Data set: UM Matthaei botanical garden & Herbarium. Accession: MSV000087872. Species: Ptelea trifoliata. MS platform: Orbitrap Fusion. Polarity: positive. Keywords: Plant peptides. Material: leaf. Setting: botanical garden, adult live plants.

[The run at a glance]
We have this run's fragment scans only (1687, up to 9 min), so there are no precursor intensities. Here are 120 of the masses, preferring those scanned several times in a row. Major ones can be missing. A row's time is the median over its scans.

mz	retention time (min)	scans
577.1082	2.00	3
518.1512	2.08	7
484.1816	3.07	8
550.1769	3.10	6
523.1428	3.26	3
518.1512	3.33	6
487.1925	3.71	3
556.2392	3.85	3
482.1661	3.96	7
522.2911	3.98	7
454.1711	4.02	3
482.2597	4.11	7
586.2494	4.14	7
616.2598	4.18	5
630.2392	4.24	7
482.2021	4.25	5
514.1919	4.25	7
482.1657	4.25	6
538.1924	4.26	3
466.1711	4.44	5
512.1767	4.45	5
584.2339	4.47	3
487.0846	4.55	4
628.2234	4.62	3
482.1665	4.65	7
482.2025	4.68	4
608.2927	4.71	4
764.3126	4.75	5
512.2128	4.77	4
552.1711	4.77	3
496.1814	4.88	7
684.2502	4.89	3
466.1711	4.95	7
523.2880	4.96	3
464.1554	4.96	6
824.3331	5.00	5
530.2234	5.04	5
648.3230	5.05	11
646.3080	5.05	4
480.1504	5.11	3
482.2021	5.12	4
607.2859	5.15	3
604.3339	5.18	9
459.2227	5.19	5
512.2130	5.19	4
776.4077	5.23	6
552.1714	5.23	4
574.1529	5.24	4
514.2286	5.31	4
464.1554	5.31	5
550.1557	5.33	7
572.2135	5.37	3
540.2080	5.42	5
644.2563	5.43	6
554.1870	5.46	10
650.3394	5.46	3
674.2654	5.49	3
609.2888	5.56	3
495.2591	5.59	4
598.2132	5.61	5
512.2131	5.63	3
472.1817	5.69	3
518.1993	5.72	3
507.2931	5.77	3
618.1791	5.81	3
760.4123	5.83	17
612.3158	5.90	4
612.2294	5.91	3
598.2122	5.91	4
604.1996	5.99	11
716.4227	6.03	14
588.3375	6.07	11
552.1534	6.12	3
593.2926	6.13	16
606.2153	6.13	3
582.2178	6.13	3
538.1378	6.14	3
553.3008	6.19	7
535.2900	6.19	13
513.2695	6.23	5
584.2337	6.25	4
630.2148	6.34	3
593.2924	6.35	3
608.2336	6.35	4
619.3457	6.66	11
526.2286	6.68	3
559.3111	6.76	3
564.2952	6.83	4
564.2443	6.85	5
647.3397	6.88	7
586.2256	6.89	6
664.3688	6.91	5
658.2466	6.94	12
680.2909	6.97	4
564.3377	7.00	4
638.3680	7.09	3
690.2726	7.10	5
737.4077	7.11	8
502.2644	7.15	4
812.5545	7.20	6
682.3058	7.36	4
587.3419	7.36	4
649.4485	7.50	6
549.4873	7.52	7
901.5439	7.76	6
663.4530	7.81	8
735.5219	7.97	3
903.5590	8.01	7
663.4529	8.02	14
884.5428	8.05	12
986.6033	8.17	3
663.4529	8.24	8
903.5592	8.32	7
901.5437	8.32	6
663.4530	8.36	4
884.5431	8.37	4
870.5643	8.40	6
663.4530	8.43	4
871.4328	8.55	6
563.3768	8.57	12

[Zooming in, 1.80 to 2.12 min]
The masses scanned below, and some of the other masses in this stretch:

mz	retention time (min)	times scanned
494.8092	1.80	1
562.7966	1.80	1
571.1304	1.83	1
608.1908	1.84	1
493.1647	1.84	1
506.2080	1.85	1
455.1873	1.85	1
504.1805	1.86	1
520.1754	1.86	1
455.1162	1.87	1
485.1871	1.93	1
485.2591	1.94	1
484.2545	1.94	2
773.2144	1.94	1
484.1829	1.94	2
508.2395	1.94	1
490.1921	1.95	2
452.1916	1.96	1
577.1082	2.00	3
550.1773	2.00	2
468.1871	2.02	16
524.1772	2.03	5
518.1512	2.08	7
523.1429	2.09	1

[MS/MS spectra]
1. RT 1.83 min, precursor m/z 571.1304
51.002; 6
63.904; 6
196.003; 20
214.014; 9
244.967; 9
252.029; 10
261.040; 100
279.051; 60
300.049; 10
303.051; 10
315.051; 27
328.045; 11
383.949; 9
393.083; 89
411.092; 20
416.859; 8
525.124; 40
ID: Losses from the precursor: CH2O2 to 525.124. Formula: undetermined. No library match.

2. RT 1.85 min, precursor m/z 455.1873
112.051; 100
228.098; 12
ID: Composition C18H27N6O8+; not identified further. Confidence 0.97.
Annotated peaks:
  112.051: C4H6N3O+
  228.098: C9H14N3O4+

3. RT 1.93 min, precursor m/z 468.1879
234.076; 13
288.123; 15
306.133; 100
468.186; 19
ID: Composition C22H30NO10+; not identified further. Confidence 0.98. Likely class: Quinolines and derivatives.
Annotated peaks:
  234.076: C12H12NO4+
  288.123: C16H18NO4+
  306.133: C16H20NO5+
  468.186: C22H30NO10+ precursor

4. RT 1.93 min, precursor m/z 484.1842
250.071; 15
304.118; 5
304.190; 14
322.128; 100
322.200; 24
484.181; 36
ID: C22H30NO11+; most likely C22H29NO11 as [M+H]+. No structure assigned. Confidence 0.78.
Annotated peaks:
  250.071: C12H12NO5+
  304.118: C16H18NO5+
  304.190: C18H26NO3+
  322.128: C16H20NO6+
  322.200: C18H28NO4+
  484.181: C22H30NO11+ precursor

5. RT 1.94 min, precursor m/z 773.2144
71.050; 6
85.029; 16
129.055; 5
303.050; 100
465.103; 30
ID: C33H41O21+; most likely C33H40O21 as [M+H]+. No structure assigned. Confidence 1.00. Likely class: Flavonoids.
Annotated peaks:
  71.050: C4H7O+
  85.029: C4H5O2+
  129.055: C6H9O3+
  303.050: C15H11O7+
  465.103: C21H21O12+
Structure candidates for C33H40O21 [M+H]+, most likely first:
  0.08 CC1OC(OC2C(Oc3c(-c4ccc(O)c(O)c4)oc4cc(OC5OC(CO)C(O)C(O)C5O)cc(O)c4c3=O)OC(CO)C(O)C2O)C(O)C(O)C1O
  0.04 CC1OC(OCC2OC(Oc3c(-c4ccc(O)cc4)oc4cc(O)c(OC5OC(CO)C(O)C(O)C5O)c(O)c4c3=O)C(O)C(O)C2O)C(O)C(O)C1O
  0.03 CC1OC(OCC2OC(Oc3cc(O)c4c(=O)c(OC5OC(CO)C(O)C(O)C5O)c(-c5ccc(O)c(O)c5)oc4c3)C(O)C(O)C2O)C(O)C(O)C1O
  0.85 other

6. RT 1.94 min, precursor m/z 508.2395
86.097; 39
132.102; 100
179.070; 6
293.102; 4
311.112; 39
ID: Composition C22H38NO12+; not identified further. A better scan would help confirm this. Confidence 0.93.
Annotated peaks:
  179.070: C10H11O3+

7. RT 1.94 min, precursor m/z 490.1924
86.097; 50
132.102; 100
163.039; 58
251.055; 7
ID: Composition C21H32NO12+; not identified further. A better scan would help confirm this. Confidence 0.93.
Annotated peaks:
  163.039: C9H7O3+
  251.055: C12H11O6+

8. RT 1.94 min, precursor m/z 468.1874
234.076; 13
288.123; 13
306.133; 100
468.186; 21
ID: Composition C22H30NO10+; not identified further. Confidence 0.98. Likely class: Quinolines and derivatives.
Annotated peaks:
  234.076: C12H12NO4+
  288.123: C16H18NO4+
  306.133: C16H20NO5+
  468.186: C22H30NO10+ precursor

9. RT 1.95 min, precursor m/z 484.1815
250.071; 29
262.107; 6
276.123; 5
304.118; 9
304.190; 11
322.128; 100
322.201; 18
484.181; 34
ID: Composition C22H30NO11+; not identified further. Confidence 0.92.
Annotated peaks:
  250.071: C12H12NO5+
  262.107: C14H16NO4+
  276.123: C15H18NO4+
  304.118: C16H18NO5+
  304.190: C18H26NO3+
  322.128: C16H20NO6+
  322.201: C18H28NO4+
  484.181: C22H30NO11+ precursor

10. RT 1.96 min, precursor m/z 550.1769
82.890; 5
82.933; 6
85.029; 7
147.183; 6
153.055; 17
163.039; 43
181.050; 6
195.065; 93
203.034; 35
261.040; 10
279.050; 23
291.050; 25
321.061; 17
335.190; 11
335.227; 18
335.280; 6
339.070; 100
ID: C22H32NO15+; most likely C22H28O15 as [M+NH4]+. No structure assigned. Confidence 0.98.
Annotated peaks:
  85.029: C4H5O2+
  153.055: C8H9O3+
  163.039: C9H7O3+
  181.050: C9H9O4+
  195.065: C10H11O4+
  203.034: C11H7O4+
  261.040: C13H9O6+
  279.050: C13H11O7+
  291.050: C14H11O7+
  339.070: C15H15O9+

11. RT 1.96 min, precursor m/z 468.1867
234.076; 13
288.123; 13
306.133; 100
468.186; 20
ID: Composition C22H30NO10+; not identified further. Confidence 0.98. Likely class: Quinolines and derivatives.
Annotated peaks:
  234.076: C12H12NO4+
  288.123: C16H18NO4+
  306.133: C16H20NO5+
  468.186: C22H30NO10+ precursor

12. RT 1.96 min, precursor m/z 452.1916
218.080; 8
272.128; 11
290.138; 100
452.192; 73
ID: C22H30NO9+; most likely C22H29NO9 as [M+H]+. No structure assigned. Confidence 0.93.
Annotated peaks:
  218.080: C12H12NO3+
  272.128: C16H18NO3+
  290.138: C16H20NO4+
  452.192: C22H30NO9+ precursor

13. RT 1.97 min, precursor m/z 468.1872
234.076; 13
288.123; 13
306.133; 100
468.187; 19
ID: Composition C22H30NO10+; not identified further. Confidence 0.98. Likely class: Quinolines and derivatives.
Annotated peaks:
  234.076: C12H12NO4+
  288.123: C16H18NO4+
  306.133: C16H20NO5+
  468.187: C22H30NO10+ precursor

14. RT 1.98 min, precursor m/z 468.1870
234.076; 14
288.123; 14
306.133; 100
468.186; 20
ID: Composition C22H30NO10+; not identified further. Confidence 0.98. Likely class: Quinolines and derivatives.
Annotated peaks:
  234.076: C12H12NO4+
  288.123: C16H18NO4+
  306.133: C16H20NO5+
  468.186: C22H30NO10+ precursor

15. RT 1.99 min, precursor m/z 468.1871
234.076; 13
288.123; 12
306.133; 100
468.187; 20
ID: Composition C22H30NO10+; not identified further. Confidence 0.98. Likely class: Quinolines and derivatives.
Annotated peaks:
  234.076: C12H12NO4+
  288.123: C16H18NO4+
  306.133: C16H20NO5+
  468.187: C22H30NO10+ precursor

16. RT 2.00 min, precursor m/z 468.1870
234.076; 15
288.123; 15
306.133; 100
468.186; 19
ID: Composition C22H30NO10+; not identified further. Confidence 0.98. Likely class: Quinolines and derivatives.
Annotated peaks:
  234.076: C12H12NO4+
  288.123: C16H18NO4+
  306.133: C16H20NO5+
  468.186: C22H30NO10+ precursor

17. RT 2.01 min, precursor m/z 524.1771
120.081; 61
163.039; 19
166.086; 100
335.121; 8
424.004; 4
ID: Candidate ion formulas, none certain: C24H30NO12+ 0.84. The first would be C24H26O12 as [M+NH4]+. Assuming C24H30NO12+: assigned ions: 166.086 C9H12NO2+, 163.039 C9H7O3+. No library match.

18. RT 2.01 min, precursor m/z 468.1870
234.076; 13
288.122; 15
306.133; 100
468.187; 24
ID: Composition C22H30NO10+; not identified further. Confidence 0.98. Likely class: Quinolines and derivatives.
Annotated peaks:
  234.076: C12H12NO4+
  288.122: C16H18NO4+
  306.133: C16H20NO5+
  468.187: C22H30NO10+ precursor

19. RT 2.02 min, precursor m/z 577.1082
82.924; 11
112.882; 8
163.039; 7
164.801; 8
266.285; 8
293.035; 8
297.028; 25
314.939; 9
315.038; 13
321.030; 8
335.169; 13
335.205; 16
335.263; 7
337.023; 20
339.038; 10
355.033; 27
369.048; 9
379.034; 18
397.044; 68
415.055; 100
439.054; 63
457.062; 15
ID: Losses from the precursor: C6H10O5 to 415.055, C6H12O6 to 397.044. Candidate ion formulas, none certain: C19H31O16P2+ 0.45. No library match.

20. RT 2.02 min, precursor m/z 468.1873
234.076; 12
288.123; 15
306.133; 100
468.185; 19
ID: Composition C22H30NO10+; not identified further. Confidence 0.98. Likely class: Quinolines and derivatives.
Annotated peaks:
  234.076: C12H12NO4+
  288.123: C16H18NO4+
  306.133: C16H20NO5+
  468.185: C22H30NO10+ precursor

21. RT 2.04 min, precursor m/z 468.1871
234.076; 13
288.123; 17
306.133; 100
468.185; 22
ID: Composition C22H30NO10+; not identified further. Confidence 0.98.
Annotated peaks:
  234.076: C12H12NO4+
  288.123: C16H18NO4+
  306.133: C16H20NO5+
  468.185: C22H30NO10+ precursor

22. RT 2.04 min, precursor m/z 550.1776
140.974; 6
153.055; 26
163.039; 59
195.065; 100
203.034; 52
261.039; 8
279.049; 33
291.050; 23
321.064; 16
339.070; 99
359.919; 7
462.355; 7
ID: C22H32NO15+; most likely C22H28O15 as [M+NH4]+. No structure assigned. Confidence 0.99.
Annotated peaks:
  153.055: C8H9O3+
  163.039: C9H7O3+
  195.065: C10H11O4+
  203.034: C11H7O4+
  261.039: C13H9O6+
  279.049: C13H11O7+
  291.050: C14H11O7+
  339.070: C15H15O9+

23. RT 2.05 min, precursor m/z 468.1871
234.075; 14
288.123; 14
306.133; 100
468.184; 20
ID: Composition C22H30NO10+; not identified further. Confidence 0.98. Likely class: Quinolines and derivatives.
Annotated peaks:
  234.075: C12H12NO4+
  288.123: C16H18NO4+
  306.133: C16H20NO5+
  468.184: C22H30NO10+ precursor

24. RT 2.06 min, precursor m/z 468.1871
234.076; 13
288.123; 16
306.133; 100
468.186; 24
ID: Composition C22H30NO10+; not identified further. Confidence 0.98. Likely class: Quinolines and derivatives.
Annotated peaks:
  234.076: C12H12NO4+
  288.123: C16H18NO4+
  306.133: C16H20NO5+
  468.186: C22H30NO10+ precursor

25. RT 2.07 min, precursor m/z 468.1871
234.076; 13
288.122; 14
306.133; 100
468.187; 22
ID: Composition C22H30NO10+; not identified further. Confidence 0.98. Likely class: Quinolines and derivatives.
Annotated peaks:
  234.076: C12H12NO4+
  288.122: C16H18NO4+
  306.133: C16H20NO5+
  468.187: C22H30NO10+ precursor

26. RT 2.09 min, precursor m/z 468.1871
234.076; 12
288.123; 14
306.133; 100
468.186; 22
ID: Composition C22H30NO10+; not identified further. Confidence 0.98.
Annotated peaks:
  234.076: C12H12NO4+
  288.123: C16H18NO4+
  306.133: C16H20NO5+
  468.186: C22H30NO10+ precursor

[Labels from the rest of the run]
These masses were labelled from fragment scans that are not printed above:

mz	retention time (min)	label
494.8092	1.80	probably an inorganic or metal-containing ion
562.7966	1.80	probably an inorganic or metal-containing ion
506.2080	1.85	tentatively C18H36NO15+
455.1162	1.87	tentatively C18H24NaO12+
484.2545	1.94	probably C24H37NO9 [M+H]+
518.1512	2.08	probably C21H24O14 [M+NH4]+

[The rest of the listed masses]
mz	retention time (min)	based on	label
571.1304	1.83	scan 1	unknown
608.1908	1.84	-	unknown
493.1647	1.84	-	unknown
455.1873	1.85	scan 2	C18H27N6O8+
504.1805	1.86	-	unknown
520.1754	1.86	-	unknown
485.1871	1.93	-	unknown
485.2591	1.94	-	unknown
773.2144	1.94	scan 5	probably C33H40O21 [M+H]+
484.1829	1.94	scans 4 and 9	probably C22H29NO11 [M+H]+
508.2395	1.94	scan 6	probably C22H38NO12+
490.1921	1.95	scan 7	probably C21H32NO12+
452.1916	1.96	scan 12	probably C22H29NO9 [M+H]+
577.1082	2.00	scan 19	unknown
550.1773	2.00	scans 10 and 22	probably C22H28O15 [M+NH4]+
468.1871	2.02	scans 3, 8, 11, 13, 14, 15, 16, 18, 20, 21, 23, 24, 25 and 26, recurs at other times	C22H30NO10+ (perhaps background, or a peak's tail)
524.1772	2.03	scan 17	unknown
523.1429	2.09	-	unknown